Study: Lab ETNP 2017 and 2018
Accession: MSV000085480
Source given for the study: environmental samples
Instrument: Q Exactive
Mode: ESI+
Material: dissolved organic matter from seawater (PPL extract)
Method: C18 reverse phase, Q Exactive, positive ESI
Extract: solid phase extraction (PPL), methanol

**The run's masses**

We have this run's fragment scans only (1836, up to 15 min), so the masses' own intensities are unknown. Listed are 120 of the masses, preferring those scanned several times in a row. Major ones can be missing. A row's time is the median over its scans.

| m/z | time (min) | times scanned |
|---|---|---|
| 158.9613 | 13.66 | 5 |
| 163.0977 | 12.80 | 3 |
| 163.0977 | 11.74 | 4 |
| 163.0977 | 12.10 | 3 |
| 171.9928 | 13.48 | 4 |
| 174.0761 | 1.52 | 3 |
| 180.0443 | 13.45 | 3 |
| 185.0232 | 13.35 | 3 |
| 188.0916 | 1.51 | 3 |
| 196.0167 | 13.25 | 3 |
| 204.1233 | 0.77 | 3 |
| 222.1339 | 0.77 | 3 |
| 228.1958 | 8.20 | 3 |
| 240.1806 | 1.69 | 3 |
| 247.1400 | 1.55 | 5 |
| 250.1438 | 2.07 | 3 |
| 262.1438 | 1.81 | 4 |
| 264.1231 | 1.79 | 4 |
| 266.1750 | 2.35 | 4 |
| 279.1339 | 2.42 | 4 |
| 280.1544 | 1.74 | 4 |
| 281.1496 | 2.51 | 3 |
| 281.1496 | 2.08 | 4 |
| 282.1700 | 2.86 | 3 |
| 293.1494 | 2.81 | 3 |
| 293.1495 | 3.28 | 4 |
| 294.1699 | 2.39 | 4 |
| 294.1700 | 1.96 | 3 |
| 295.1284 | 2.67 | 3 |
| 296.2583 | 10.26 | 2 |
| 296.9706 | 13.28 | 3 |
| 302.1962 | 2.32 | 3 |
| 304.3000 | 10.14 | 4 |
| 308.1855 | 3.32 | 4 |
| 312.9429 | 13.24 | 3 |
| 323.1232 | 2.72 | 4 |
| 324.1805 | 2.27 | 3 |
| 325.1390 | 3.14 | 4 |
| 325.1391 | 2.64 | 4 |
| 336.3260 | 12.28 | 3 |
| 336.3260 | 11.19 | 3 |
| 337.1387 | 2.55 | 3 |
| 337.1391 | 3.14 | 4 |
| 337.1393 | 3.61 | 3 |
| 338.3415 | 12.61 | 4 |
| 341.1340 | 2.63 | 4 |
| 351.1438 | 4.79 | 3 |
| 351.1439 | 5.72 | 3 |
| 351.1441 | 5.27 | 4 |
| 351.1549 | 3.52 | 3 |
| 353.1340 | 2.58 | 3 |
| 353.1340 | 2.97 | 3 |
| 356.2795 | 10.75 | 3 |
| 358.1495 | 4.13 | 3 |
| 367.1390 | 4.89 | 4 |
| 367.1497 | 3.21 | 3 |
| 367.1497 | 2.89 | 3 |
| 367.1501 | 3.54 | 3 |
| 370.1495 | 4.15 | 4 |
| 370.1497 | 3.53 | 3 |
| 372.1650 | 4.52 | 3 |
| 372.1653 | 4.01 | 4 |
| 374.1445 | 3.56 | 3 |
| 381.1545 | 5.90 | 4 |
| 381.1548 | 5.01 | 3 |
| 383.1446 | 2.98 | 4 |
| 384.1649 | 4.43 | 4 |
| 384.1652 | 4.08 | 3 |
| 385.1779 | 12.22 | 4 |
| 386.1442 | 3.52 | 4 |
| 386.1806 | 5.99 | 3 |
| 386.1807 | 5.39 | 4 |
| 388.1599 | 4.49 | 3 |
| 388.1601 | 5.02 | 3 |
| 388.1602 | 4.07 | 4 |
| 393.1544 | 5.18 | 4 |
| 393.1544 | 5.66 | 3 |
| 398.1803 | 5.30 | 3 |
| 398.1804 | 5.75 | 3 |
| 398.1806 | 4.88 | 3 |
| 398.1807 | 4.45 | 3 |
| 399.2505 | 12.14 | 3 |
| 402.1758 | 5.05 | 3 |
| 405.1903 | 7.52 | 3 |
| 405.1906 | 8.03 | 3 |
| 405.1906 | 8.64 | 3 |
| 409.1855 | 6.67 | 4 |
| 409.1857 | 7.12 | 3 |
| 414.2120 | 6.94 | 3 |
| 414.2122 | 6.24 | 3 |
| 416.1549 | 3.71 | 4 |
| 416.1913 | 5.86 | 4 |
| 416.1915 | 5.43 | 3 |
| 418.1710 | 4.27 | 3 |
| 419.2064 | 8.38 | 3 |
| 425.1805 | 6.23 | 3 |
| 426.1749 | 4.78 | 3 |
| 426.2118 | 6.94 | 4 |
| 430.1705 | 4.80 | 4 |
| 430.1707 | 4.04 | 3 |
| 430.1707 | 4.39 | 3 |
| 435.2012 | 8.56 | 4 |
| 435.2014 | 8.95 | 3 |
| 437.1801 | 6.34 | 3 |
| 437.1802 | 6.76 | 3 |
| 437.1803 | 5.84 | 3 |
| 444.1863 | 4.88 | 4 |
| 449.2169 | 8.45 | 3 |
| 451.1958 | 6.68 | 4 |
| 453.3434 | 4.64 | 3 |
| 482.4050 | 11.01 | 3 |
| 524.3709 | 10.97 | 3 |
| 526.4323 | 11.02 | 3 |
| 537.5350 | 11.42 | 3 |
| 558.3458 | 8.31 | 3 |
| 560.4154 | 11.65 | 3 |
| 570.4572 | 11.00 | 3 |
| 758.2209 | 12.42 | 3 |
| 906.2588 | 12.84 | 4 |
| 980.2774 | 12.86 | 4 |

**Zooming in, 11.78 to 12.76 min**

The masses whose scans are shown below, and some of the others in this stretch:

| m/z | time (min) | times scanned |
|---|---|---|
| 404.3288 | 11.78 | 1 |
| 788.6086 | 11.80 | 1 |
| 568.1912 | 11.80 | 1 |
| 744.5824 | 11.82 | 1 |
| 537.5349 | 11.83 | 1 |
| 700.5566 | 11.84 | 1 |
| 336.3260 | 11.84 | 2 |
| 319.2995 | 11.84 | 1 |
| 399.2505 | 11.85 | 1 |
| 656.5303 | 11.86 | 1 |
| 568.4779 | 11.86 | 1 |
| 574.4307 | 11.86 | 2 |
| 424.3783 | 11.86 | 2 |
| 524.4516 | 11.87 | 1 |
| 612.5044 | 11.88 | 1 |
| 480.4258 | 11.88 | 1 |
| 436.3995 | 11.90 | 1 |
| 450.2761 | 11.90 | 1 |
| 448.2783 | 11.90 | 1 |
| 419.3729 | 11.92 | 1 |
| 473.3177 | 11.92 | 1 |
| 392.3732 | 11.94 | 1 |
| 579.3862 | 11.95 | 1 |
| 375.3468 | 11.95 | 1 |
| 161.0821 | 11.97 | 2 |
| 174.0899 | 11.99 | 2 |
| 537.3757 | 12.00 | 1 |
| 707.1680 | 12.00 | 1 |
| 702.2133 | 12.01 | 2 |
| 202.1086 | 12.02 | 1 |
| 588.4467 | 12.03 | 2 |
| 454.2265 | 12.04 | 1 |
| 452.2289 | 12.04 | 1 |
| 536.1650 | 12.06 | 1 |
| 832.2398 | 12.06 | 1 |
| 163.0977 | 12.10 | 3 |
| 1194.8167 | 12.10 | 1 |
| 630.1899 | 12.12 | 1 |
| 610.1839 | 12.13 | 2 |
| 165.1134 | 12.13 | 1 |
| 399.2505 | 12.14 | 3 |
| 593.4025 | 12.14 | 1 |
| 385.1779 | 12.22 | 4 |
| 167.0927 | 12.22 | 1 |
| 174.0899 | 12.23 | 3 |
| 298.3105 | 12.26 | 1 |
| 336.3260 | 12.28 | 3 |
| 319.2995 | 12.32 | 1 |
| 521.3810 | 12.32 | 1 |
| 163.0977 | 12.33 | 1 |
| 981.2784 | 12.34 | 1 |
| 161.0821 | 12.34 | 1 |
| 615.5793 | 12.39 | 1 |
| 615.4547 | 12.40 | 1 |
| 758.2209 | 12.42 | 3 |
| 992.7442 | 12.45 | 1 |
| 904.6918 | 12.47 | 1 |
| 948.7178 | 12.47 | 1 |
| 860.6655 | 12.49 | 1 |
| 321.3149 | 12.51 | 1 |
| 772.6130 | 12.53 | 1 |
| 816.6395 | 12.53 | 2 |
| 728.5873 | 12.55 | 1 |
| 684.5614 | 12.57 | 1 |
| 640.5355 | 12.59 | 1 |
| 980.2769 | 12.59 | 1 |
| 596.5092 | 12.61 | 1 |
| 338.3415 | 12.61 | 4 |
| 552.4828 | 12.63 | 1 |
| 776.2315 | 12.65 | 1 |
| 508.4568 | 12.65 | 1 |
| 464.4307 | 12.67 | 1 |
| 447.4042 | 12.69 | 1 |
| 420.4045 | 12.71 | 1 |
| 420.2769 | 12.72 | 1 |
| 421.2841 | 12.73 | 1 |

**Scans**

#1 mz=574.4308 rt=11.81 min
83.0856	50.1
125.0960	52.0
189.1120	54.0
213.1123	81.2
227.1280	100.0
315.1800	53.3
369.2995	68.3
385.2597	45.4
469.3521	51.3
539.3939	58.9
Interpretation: Tentative composition C31H60NO8+.

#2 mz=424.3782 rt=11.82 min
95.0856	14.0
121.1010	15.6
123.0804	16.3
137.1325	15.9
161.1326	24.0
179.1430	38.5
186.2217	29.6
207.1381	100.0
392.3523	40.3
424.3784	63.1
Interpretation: Assigned product ions: 392.3523 C25H46NO2+, 207.1381 C13H19O2+, 186.2217 C12H28N+, 179.1430 C12H19O+. Likely formula C26H49NO3 ([M+H]+, ion C26H50NO3+). Confidence 0.99.

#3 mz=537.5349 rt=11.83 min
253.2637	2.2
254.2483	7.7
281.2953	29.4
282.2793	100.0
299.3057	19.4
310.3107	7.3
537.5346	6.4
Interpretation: Tentatively N-[2-(hexadecanoylamino)ethyl]hexadecanamide, CCCCCCCCCCCCCCCC(=O)NCCNC(=O)CCCCCCCCCCCCCCC or a related isomer (C34H68N2O2, [M+H]+). Confidence 0.57.

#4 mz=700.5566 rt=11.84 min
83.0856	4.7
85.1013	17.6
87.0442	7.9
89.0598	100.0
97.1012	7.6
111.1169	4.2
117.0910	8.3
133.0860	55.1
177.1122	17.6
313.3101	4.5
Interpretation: Tentatively CCCCCCCCCCCCCCCCOCCOCCOCCOCCOCCOCCOCCOCCOCCOCCO or a related isomer (C36H74O11, [M+NH4]+). Confidence 0.51. Class: Organooxygen compounds.

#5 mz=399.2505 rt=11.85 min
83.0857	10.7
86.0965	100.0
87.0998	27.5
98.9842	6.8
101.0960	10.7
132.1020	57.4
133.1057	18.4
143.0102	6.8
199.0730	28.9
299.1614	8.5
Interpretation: Low-mass fragments fit 132.1020 C6H14NO2+, 101.0960 C6H13O+, 86.0965 C5H12N+, 83.0857 C6H11+. Often a marker: 86.0965 (leucine or isoleucine immonium); isomers are possible.

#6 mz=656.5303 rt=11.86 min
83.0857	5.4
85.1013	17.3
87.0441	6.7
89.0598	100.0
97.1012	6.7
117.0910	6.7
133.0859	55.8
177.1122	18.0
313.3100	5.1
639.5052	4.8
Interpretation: Assigned ions: 97.1012 C7H13+, 87.0441 C4H7O2+, 85.1013 C6H13+. Tentatively CCCCCCCCCCCCCCCCOCCOCCOCCOCCOCCOCCOCCOCCOCCO or a related isomer (C34H70O10, [M+NH4]+). Confidence 0.67. Class: Organooxygen compounds.

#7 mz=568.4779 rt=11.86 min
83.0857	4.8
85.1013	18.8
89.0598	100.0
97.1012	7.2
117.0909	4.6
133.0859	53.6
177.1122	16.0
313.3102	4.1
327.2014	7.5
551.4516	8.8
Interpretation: Tentatively CCCCCCCCCCCCCCCCOCCOCCOCCOCCOCCOCCOCCO or a related isomer (C30H62O8, [M+NH4]+). Confidence 0.70. Class: Organooxygen compounds.

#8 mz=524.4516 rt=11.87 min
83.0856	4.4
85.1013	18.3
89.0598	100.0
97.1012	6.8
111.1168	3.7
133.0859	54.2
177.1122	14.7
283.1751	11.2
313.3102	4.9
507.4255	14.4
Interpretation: Tentatively CCCCCCCCCCCCCCCCOCCOCCOCCOCCOCCOCCO or a related isomer (C28H58O7, [M+NH4]+). Confidence 0.57. Class: Organooxygen compounds.

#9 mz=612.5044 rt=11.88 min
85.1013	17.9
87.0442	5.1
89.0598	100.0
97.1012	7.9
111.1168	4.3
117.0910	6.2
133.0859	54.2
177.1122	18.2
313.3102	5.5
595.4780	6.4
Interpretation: Tentatively CCCCCCCCCCCCCCCCOCCOCCOCCOCCOCCOCCOCCOCCO or a related isomer (C32H66O9, [M+NH4]+). Confidence 0.54. Class: Organooxygen compounds.

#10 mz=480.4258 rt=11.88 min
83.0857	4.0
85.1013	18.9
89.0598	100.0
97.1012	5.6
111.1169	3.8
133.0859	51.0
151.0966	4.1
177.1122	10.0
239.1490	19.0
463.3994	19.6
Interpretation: Tentatively 2-[2-[2-[2-(2-hexadecoxyethoxy)ethoxy]ethoxy]ethoxy]ethanol, CCCCCCCCCCCCCCCCOCCOCCOCCOCCOCCO or a related isomer (C26H54O6, [M+NH4]+). Confidence 0.56.

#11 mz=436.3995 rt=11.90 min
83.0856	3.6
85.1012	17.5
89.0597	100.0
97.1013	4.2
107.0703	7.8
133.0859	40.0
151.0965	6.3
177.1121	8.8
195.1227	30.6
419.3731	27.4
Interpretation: Likely 2-[2-[2-(2-hexadecoxyethoxy)ethoxy]ethoxy]ethanol, CCCCCCCCCCCCCCCCOCCOCCOCCOCCO or a close isomer (C24H50O5, [M+NH4]+). Confidence 0.73. Class: Organooxygen compounds.

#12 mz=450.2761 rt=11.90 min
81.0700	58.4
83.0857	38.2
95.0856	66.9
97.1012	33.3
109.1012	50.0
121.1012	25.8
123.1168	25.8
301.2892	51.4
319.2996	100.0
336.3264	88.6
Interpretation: Low-mass fragments fit 109.1012 C8H13+, 97.1012 C7H13+, 95.0856 C7H11+, 83.0857 C6H11+, 81.0700 C6H9+.

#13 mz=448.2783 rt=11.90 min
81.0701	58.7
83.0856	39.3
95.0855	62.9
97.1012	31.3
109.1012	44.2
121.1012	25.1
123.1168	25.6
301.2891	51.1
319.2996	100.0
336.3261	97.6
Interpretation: Low-mass fragments fit 109.1012 C8H13+, 97.1012 C7H13+, 95.0855 C7H11+, 83.0856 C6H11+, 81.0701 C6H9+.

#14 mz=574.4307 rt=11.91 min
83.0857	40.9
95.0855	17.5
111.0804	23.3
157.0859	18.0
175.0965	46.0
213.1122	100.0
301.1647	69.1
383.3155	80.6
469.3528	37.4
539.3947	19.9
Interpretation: Fragments: 383.3155 C23H43O4+, 301.1647 C15H25O6+, 213.1122 C11H17O4+, 175.0965 C8H15O4+. Tentative composition C31H60NO8+. Confidence 0.51.

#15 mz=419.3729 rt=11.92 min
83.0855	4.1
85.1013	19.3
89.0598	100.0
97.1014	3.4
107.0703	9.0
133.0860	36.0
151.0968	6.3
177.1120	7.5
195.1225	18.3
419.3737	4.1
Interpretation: Appears at about the same time as scan 11, and together they fit one molecule, C24H50O5, as [M+NH4]+ there and [M+H]+ here. The ion is then C24H51O5+.

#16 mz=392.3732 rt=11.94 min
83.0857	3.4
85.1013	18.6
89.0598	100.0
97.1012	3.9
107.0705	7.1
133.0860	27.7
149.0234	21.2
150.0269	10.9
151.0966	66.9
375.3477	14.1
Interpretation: Likely 2-[2-(2-hexadecoxyethoxy)ethoxy]ethanol, CCCCCCCCCCCCCCCCOCCOCCOCCO or a close isomer (C22H46O4, [M+NH4]+). Confidence 0.71. Class: Organooxygen compounds.

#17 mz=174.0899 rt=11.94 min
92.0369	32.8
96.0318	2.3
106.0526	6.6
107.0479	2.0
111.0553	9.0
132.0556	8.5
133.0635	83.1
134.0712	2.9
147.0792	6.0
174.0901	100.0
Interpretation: Low-mass fragments fit 132.0556 C7H6N3+.

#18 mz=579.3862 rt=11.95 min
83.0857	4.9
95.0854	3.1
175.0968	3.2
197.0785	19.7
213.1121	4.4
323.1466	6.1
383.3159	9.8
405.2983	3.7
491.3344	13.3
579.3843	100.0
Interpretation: Likely formula C31H56O8 ([M+Na]+, ion C31H56NaO8+). A better scan would help confirm this. Confidence 0.82.

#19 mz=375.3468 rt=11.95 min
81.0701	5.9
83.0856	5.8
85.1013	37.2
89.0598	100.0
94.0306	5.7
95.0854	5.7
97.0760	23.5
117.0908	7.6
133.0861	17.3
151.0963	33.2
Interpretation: Comes out with scan 16, and the two masses fit one molecule, C22H46O4, as [M+NH4]+ there and [M+H]+ here. Assigned product ions: 151.0963 C6H15O4+, 85.1013 C6H13+. Tentatively 2-[2-(2-hexadecoxyethoxy)ethoxy]ethanol, CCCCCCCCCCCCCCCCOCCOCCOCCO or a related isomer (C22H46O4, [M+H]+). Confidence 0.69. Class: Organooxygen compounds.

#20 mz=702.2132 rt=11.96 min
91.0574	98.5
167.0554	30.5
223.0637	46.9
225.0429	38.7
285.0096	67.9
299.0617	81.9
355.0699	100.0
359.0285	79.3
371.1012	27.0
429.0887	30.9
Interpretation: Reads as siloxane background ion. Confidence 0.95.

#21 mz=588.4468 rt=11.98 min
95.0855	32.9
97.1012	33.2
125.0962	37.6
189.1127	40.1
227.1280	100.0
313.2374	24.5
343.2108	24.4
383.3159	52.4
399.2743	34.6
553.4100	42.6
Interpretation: Tentative composition C32H62NO8+.

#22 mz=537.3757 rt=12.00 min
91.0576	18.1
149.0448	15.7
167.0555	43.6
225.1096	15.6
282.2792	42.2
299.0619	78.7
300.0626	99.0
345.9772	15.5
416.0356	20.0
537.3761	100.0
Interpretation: Reads as siloxane background ion. Confidence 0.95.

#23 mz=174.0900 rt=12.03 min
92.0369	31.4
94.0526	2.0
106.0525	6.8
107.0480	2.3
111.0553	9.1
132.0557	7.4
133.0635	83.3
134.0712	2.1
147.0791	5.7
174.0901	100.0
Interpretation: Low-mass fragments fit 132.0557 C7H6N3+.

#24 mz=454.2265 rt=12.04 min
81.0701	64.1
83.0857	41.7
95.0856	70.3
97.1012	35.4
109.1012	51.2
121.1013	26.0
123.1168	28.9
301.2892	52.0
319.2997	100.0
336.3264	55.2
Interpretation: Low-mass fragments fit 109.1012 C8H13+, 97.1012 C7H13+, 95.0856 C7H11+, 83.0857 C6H11+, 81.0701 C6H9+.

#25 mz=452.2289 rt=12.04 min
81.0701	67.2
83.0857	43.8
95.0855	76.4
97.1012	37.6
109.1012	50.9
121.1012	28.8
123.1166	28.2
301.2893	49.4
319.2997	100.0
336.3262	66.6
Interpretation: Low-mass fragments fit 109.1012 C8H13+, 97.1012 C7H13+, 95.0855 C7H11+, 83.0857 C6H11+, 81.0701 C6H9+.

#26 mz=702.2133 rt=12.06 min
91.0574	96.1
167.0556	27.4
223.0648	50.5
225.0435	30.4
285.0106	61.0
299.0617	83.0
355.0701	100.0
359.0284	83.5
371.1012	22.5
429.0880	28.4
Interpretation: Reads as siloxane background ion. Confidence 0.95.

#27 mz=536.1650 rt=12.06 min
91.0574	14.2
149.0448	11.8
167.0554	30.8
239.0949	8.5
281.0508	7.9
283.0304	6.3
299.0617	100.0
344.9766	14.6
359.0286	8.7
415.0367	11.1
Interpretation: Reads as siloxane background ion. Confidence 0.95.

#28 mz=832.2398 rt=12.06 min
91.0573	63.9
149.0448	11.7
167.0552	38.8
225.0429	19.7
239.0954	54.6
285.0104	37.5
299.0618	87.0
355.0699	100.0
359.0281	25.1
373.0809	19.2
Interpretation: Reads as siloxane background ion. Confidence 0.95.

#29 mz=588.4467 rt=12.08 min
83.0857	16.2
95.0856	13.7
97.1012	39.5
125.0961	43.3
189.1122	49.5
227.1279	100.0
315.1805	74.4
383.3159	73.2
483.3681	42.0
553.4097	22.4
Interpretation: Tentative composition C32H62NO8+.

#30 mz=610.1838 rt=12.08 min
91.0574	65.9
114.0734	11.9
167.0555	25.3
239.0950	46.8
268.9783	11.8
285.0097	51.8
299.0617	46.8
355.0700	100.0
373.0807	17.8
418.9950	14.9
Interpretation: Reads as siloxane background ion. Confidence 0.95.

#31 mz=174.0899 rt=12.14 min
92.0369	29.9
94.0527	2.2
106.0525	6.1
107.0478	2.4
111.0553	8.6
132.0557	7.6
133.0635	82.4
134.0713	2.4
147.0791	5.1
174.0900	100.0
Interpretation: Low-mass fragments fit 132.0557 C7H6N3+.

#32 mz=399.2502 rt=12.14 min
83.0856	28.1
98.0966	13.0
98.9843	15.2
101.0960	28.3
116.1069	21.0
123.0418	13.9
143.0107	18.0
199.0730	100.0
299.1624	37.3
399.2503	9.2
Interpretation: Assigned ions: 299.1624 C12H28O6P+, 199.0730 C6H16O5P+, 101.0960 C6H13O+, 83.0856 C6H11+. [M+H]+ of C18H39O7P, probably Tri(butoxyethyl)phosphate, CCCCOCCOP(=O)(OCCOCCCC)OCCOCCCC. Confidence 0.87.
Chance of each structure for C18H39O7P [M+H]+: Tri(butoxyethyl)phosphate, CCCCOCCOP(=O)(OCCOCCCC)OCCOCCCC (0.87) | none of these (0.13)

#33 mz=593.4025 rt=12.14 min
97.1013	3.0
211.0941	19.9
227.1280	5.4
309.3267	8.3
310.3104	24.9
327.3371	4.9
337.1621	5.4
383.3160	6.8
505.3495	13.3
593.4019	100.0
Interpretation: The ion is C32H58NaO8+. Confidence 0.98. Class: Glycerolipids. Another ion of the same compound would help confirm this.

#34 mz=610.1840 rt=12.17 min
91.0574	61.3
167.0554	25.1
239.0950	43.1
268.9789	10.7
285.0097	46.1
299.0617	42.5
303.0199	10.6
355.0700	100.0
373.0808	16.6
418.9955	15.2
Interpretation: Reads as siloxane background ion. Confidence 0.95.

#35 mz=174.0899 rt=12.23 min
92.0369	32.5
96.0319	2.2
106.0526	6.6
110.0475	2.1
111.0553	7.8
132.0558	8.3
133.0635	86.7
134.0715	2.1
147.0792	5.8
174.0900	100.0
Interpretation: Low-mass fragments fit 132.0558 C7H6N3+.

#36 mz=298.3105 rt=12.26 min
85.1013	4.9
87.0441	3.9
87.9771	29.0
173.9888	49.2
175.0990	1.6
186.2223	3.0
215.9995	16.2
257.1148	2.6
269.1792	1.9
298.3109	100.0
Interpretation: Low-mass fragments fit 87.0441 C4H7O2+, 85.1013 C6H13+.

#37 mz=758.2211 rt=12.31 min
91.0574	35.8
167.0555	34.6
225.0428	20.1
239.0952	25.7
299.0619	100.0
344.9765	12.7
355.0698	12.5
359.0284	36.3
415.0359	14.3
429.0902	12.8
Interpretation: Reads as siloxane background ion. Confidence 0.95.

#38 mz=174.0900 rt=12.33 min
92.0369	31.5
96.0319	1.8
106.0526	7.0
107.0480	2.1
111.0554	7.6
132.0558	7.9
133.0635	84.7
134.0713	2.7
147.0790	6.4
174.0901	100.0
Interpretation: Low-mass fragments fit 132.0558 C7H6N3+.

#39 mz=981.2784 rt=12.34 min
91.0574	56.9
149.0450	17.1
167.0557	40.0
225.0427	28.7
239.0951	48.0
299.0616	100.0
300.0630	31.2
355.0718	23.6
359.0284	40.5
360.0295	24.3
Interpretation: Reads as siloxane background ion. Confidence 0.95.

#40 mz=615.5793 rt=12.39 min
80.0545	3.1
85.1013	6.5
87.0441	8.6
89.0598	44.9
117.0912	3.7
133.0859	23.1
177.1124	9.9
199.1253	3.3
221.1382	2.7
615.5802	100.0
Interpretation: Tentatively CCCCCCCCCCCCCCCCCC(=O)NCCNC(=O)CCCCCCCCCCCCCCCCC or a related isomer (C38H76N2O2, [M+Na]+). Confidence 0.65. Class: Fatty Acyls. Another ion of the same compound would help confirm this.

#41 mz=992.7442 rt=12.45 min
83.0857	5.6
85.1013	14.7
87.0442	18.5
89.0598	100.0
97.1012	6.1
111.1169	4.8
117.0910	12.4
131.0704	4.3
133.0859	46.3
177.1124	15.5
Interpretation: Assigned product ions: 133.0859 C6H13O3+, 89.0598 C4H9O2+, 87.0442 C4H7O2+. Tentatively CCCCCCCCCCCCCCCCCCOCCOCCOCCOCCOCCOCCOCCOCCOCCOCCOCCOCCOCCOCCOCCOCCO or a related isomer (C50H102O17, [M+NH4]+). Confidence 0.53.

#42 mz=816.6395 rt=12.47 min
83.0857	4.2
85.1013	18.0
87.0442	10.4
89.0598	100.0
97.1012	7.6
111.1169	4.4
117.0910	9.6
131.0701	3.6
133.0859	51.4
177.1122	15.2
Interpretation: Likely formula C42H86O13 ([M+NH4]+, ion C42H90NO13+). Confidence 0.97. Class: Organooxygen compounds.

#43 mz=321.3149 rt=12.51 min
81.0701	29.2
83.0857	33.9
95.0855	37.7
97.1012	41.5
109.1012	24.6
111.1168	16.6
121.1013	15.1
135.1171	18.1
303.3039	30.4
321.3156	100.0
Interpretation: Fragments: 303.3039 C22H39+, 97.1012 C7H13+, 95.0855 C7H11+, 83.0857 C6H11+. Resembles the [M+H-H2O]+ spectrum of FA 18:1 (m/z 265.2526); the precursor differs by +C4H8. (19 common, 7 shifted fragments) Ion formula C22H41O+. Probably C4H8 more (longer chain); the site is not known. The link is tentative.

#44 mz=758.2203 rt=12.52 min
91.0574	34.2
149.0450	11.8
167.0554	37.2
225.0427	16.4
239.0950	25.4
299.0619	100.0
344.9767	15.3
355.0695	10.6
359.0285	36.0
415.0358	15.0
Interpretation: Reads as siloxane background ion. Confidence 0.95.

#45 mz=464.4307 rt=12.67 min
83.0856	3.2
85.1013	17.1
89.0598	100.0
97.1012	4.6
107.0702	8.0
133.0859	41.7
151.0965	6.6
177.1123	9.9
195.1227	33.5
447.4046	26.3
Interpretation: Tentatively 2-[2-[2-(2-octadecoxyethoxy)ethoxy]ethoxy]ethanol, CCCCCCCCCCCCCCCCCCOCCOCCOCCOCCO or a related isomer (C26H54O5, [M+NH4]+). Confidence 0.69.

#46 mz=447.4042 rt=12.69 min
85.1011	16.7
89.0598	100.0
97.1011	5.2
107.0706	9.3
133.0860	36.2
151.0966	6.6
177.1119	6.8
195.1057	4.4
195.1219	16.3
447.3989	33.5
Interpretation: Elutes with scan 45, and together they fit one molecule, C26H54O5, as [M+NH4]+ there and [M+H]+ here. The ion is then C26H55O5+.

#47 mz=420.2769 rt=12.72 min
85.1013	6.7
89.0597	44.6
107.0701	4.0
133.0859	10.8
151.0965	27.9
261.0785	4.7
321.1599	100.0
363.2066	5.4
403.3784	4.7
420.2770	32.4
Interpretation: Candidate ion formulas, none certain: C21H42NO5S+ 0.76. If right, neutral C21H41NO5S, [M+H]+. Low-mass fragments fit 151.0965 C6H15O4+, 133.0859 C6H13O3+, 89.0597 C4H9O2+, 85.1013 C6H13+. Often a marker: 89.0597 (polyethylene glycol unit); isomers are possible.

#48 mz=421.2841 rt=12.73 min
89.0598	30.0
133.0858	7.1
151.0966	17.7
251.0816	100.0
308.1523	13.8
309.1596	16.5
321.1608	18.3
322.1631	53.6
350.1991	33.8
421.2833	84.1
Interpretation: Likely formula C27H36N2O2 ([M+H]+, ion C27H37N2O2+). Confidence 0.94.
Chance of each structure for C27H36N2O2 [M+H]+: CCCCCCCCNc1ccc(NCCCCC)c2c1C(=O)c1ccccc1C2=O (in silico) (0.14) | 1-(2-ethylhexylamino)-4-(pentylamino)anthracene-9,10-dione, CCCCCNc1ccc(NCC(CC)CCCC)c2c1C(=O)c1ccccc1C2=O (0.06) | CCCCC(CC)CNc1ccc(NCCC(C)C)c2c1C(=O)c1ccccc1C2=O (0.04) | none of these (0.76)

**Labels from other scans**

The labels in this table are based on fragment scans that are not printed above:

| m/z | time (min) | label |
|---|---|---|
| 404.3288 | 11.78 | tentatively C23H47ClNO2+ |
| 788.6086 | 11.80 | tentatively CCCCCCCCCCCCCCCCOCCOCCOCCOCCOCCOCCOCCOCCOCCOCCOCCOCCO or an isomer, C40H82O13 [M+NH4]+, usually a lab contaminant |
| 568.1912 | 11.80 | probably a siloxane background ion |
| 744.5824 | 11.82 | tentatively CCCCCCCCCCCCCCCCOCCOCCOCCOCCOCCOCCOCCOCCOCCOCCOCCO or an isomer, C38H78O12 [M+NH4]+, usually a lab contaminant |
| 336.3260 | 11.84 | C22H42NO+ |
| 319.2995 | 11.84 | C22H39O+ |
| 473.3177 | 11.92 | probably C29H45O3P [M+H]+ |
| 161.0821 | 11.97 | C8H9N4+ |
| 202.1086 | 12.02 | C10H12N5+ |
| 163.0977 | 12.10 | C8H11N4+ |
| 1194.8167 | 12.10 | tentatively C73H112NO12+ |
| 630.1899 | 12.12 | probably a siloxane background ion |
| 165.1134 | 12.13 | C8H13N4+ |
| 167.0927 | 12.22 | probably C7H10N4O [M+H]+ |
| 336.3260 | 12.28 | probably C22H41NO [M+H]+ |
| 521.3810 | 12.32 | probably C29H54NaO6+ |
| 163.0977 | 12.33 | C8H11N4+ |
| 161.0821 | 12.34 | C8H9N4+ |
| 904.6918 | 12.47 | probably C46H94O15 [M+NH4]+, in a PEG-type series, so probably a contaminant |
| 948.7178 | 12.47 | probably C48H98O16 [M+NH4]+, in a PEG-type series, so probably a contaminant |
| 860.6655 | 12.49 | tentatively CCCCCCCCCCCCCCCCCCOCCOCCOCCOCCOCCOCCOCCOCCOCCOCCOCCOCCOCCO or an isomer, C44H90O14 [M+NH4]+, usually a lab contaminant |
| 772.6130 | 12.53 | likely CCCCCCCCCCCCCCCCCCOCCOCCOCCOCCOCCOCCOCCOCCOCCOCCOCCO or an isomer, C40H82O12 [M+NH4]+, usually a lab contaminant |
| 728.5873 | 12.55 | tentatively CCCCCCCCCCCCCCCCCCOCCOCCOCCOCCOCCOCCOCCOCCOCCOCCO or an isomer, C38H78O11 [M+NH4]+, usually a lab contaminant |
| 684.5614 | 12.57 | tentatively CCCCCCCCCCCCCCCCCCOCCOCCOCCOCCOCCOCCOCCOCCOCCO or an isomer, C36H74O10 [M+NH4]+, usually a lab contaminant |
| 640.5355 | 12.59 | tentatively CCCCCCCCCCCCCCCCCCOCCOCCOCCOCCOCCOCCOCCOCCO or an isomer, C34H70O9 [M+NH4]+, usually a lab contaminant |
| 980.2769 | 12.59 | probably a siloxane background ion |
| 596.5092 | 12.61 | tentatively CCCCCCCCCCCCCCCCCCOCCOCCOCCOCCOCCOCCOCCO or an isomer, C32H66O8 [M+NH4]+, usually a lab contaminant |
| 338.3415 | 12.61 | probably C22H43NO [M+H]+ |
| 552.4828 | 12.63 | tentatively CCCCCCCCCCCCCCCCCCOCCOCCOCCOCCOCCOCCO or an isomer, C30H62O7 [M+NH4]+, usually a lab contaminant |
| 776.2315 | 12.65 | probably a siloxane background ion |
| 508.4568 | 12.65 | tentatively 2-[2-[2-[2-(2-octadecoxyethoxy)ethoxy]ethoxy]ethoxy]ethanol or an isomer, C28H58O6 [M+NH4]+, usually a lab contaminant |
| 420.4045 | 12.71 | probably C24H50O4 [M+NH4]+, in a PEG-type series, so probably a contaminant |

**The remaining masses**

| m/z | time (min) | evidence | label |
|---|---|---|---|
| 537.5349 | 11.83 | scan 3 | tentatively N-[2-(hexadecanoylamino)ethyl]hexadecanamide or an isomer, C34H68N2O2 [M+H]+, usually a lab contaminant |
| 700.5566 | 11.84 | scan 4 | tentatively CCCCCCCCCCCCCCCCOCCOCCOCCOCCOCCOCCOCCOCCOCCOCCO or an isomer, C36H74O11 [M+NH4]+, usually a lab contaminant |
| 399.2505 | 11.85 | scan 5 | unknown |
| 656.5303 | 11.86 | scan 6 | tentatively CCCCCCCCCCCCCCCCOCCOCCOCCOCCOCCOCCOCCOCCOCCO or an isomer, C34H70O10 [M+NH4]+, usually a lab contaminant |
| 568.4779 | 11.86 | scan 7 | tentatively CCCCCCCCCCCCCCCCOCCOCCOCCOCCOCCOCCOCCO or an isomer, C30H62O8 [M+NH4]+, usually a lab contaminant |
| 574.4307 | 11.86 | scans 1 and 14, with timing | probably [M+NH4]+ of the molecule that gives 579.3862 (C31H56O8) |
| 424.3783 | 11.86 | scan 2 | probably C26H49NO3 [M+H]+ |
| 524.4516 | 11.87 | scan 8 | tentatively CCCCCCCCCCCCCCCCOCCOCCOCCOCCOCCOCCO or an isomer, C28H58O7 [M+NH4]+, usually a lab contaminant |
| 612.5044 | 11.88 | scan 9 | tentatively CCCCCCCCCCCCCCCCOCCOCCOCCOCCOCCOCCOCCOCCO or an isomer, C32H66O9 [M+NH4]+, usually a lab contaminant |
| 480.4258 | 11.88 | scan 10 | tentatively 2-[2-[2-[2-(2-hexadecoxyethoxy)ethoxy]ethoxy]ethoxy]ethanol or an isomer, C26H54O6 [M+NH4]+, usually a lab contaminant |
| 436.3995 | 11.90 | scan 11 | likely 2-[2-[2-(2-hexadecoxyethoxy)ethoxy]ethoxy]ethanol or an isomer, C24H50O5 [M+NH4]+, usually a lab contaminant |
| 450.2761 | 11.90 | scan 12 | unknown |
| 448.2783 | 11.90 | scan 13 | unknown |
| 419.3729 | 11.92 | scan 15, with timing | probably [M+H]+ of the molecule that gives 436.3995 (C24H50O5), usually a lab contaminant |
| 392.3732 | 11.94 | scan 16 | likely 2-[2-(2-hexadecoxyethoxy)ethoxy]ethanol or an isomer, C22H46O4 [M+NH4]+, usually a lab contaminant |
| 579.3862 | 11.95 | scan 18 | probably C31H56O8 [M+Na]+ |
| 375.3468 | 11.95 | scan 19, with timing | probably [M+H]+ of the molecule that gives 392.3732 (likely 2-[2-(2-hexadecoxyethoxy)ethoxy]ethanol or an isomer), usually a lab contaminant |
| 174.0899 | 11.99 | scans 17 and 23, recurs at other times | unknown (perhaps background, or a peak's tail) |
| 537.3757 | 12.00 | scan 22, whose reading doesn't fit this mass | unknown |
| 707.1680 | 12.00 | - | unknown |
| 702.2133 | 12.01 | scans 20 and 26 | probably a siloxane background ion |
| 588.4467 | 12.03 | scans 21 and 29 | tentatively C32H62NO8+ |
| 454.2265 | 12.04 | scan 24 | unknown |
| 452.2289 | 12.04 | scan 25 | unknown |
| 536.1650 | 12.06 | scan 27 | probably a siloxane background ion |
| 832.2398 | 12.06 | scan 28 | probably a siloxane background ion |
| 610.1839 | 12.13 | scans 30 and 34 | probably a siloxane background ion |
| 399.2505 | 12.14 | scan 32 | likely Tri(butoxyethyl)phosphate, C18H39O7P [M+H]+, usually a lab contaminant |
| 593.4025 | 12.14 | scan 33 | probably C32H58NaO8+ |
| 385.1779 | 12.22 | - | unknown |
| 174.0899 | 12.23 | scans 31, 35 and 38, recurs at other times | unknown (perhaps background, or a peak's tail) |
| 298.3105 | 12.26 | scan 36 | unknown |
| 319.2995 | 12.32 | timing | probably [M+H-NH3]+ of the molecule that gives 336.3260 (C22H41NO) |
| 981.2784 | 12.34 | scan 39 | probably a siloxane background ion |
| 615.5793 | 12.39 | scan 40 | tentatively CCCCCCCCCCCCCCCCCC(=O)NCCNC(=O)CCCCCCCCCCCCCCCCC or an isomer, C38H76N2O2 [M+Na]+, usually a lab contaminant |
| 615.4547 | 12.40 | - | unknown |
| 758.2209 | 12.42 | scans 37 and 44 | probably a siloxane background ion |
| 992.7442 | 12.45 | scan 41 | tentatively CCCCCCCCCCCCCCCCCCOCCOCCOCCOCCOCCOCCOCCOCCOCCOCCOCCOCCOCCOCCOCCOCCO or an isomer, C50H102O17 [M+NH4]+, usually a lab contaminant |
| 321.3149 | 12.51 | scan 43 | C22H41O+ |
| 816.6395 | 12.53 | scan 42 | probably C42H86O13 [M+NH4]+, in a PEG-type series, so probably a contaminant |
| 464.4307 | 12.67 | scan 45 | tentatively 2-[2-[2-(2-octadecoxyethoxy)ethoxy]ethoxy]ethanol or an isomer, C26H54O5 [M+NH4]+, usually a lab contaminant |
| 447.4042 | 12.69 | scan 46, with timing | probably [M+H]+ of the molecule that gives 464.4307 (C26H54O5), usually a lab contaminant |
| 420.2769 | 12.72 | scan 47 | unknown |
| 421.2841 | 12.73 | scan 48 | probably C27H36N2O2 [M+H]+ |

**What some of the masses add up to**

- At 11.90 min, 2 masses probably come from one molecule, likely 2-[2-[2-(2-hexadecoxyethoxy)ethoxy]ethoxy]ethanol or an isomer (C24H50O5), usually a lab contaminant: 436.3995 [M+NH4]+ and 419.3729 [M+H]+.
- At 11.94 min, 2 masses probably come from one molecule, likely 2-[2-(2-hexadecoxyethoxy)ethoxy]ethanol or an isomer (C22H46O4), usually a lab contaminant: 392.3732 [M+NH4]+ and 375.3468 [M+H]+.
- At 11.95 min, 2 masses probably come from one molecule, C31H56O8: 579.3862 [M+Na]+ and 574.4307 [M+NH4]+.
- At 12.28 min, 2 masses probably come from one molecule, C22H41NO: 336.3260 [M+H]+ and 319.2995 [M+H-NH3]+.
- At 12.67 min, 2 masses probably come from one molecule, tentatively 2-[2-[2-(2-octadecoxyethoxy)ethoxy]ethoxy]ethanol or an isomer (C26H54O5), usually a lab contaminant: 464.4307 [M+NH4]+ and 447.4042 [M+H]+.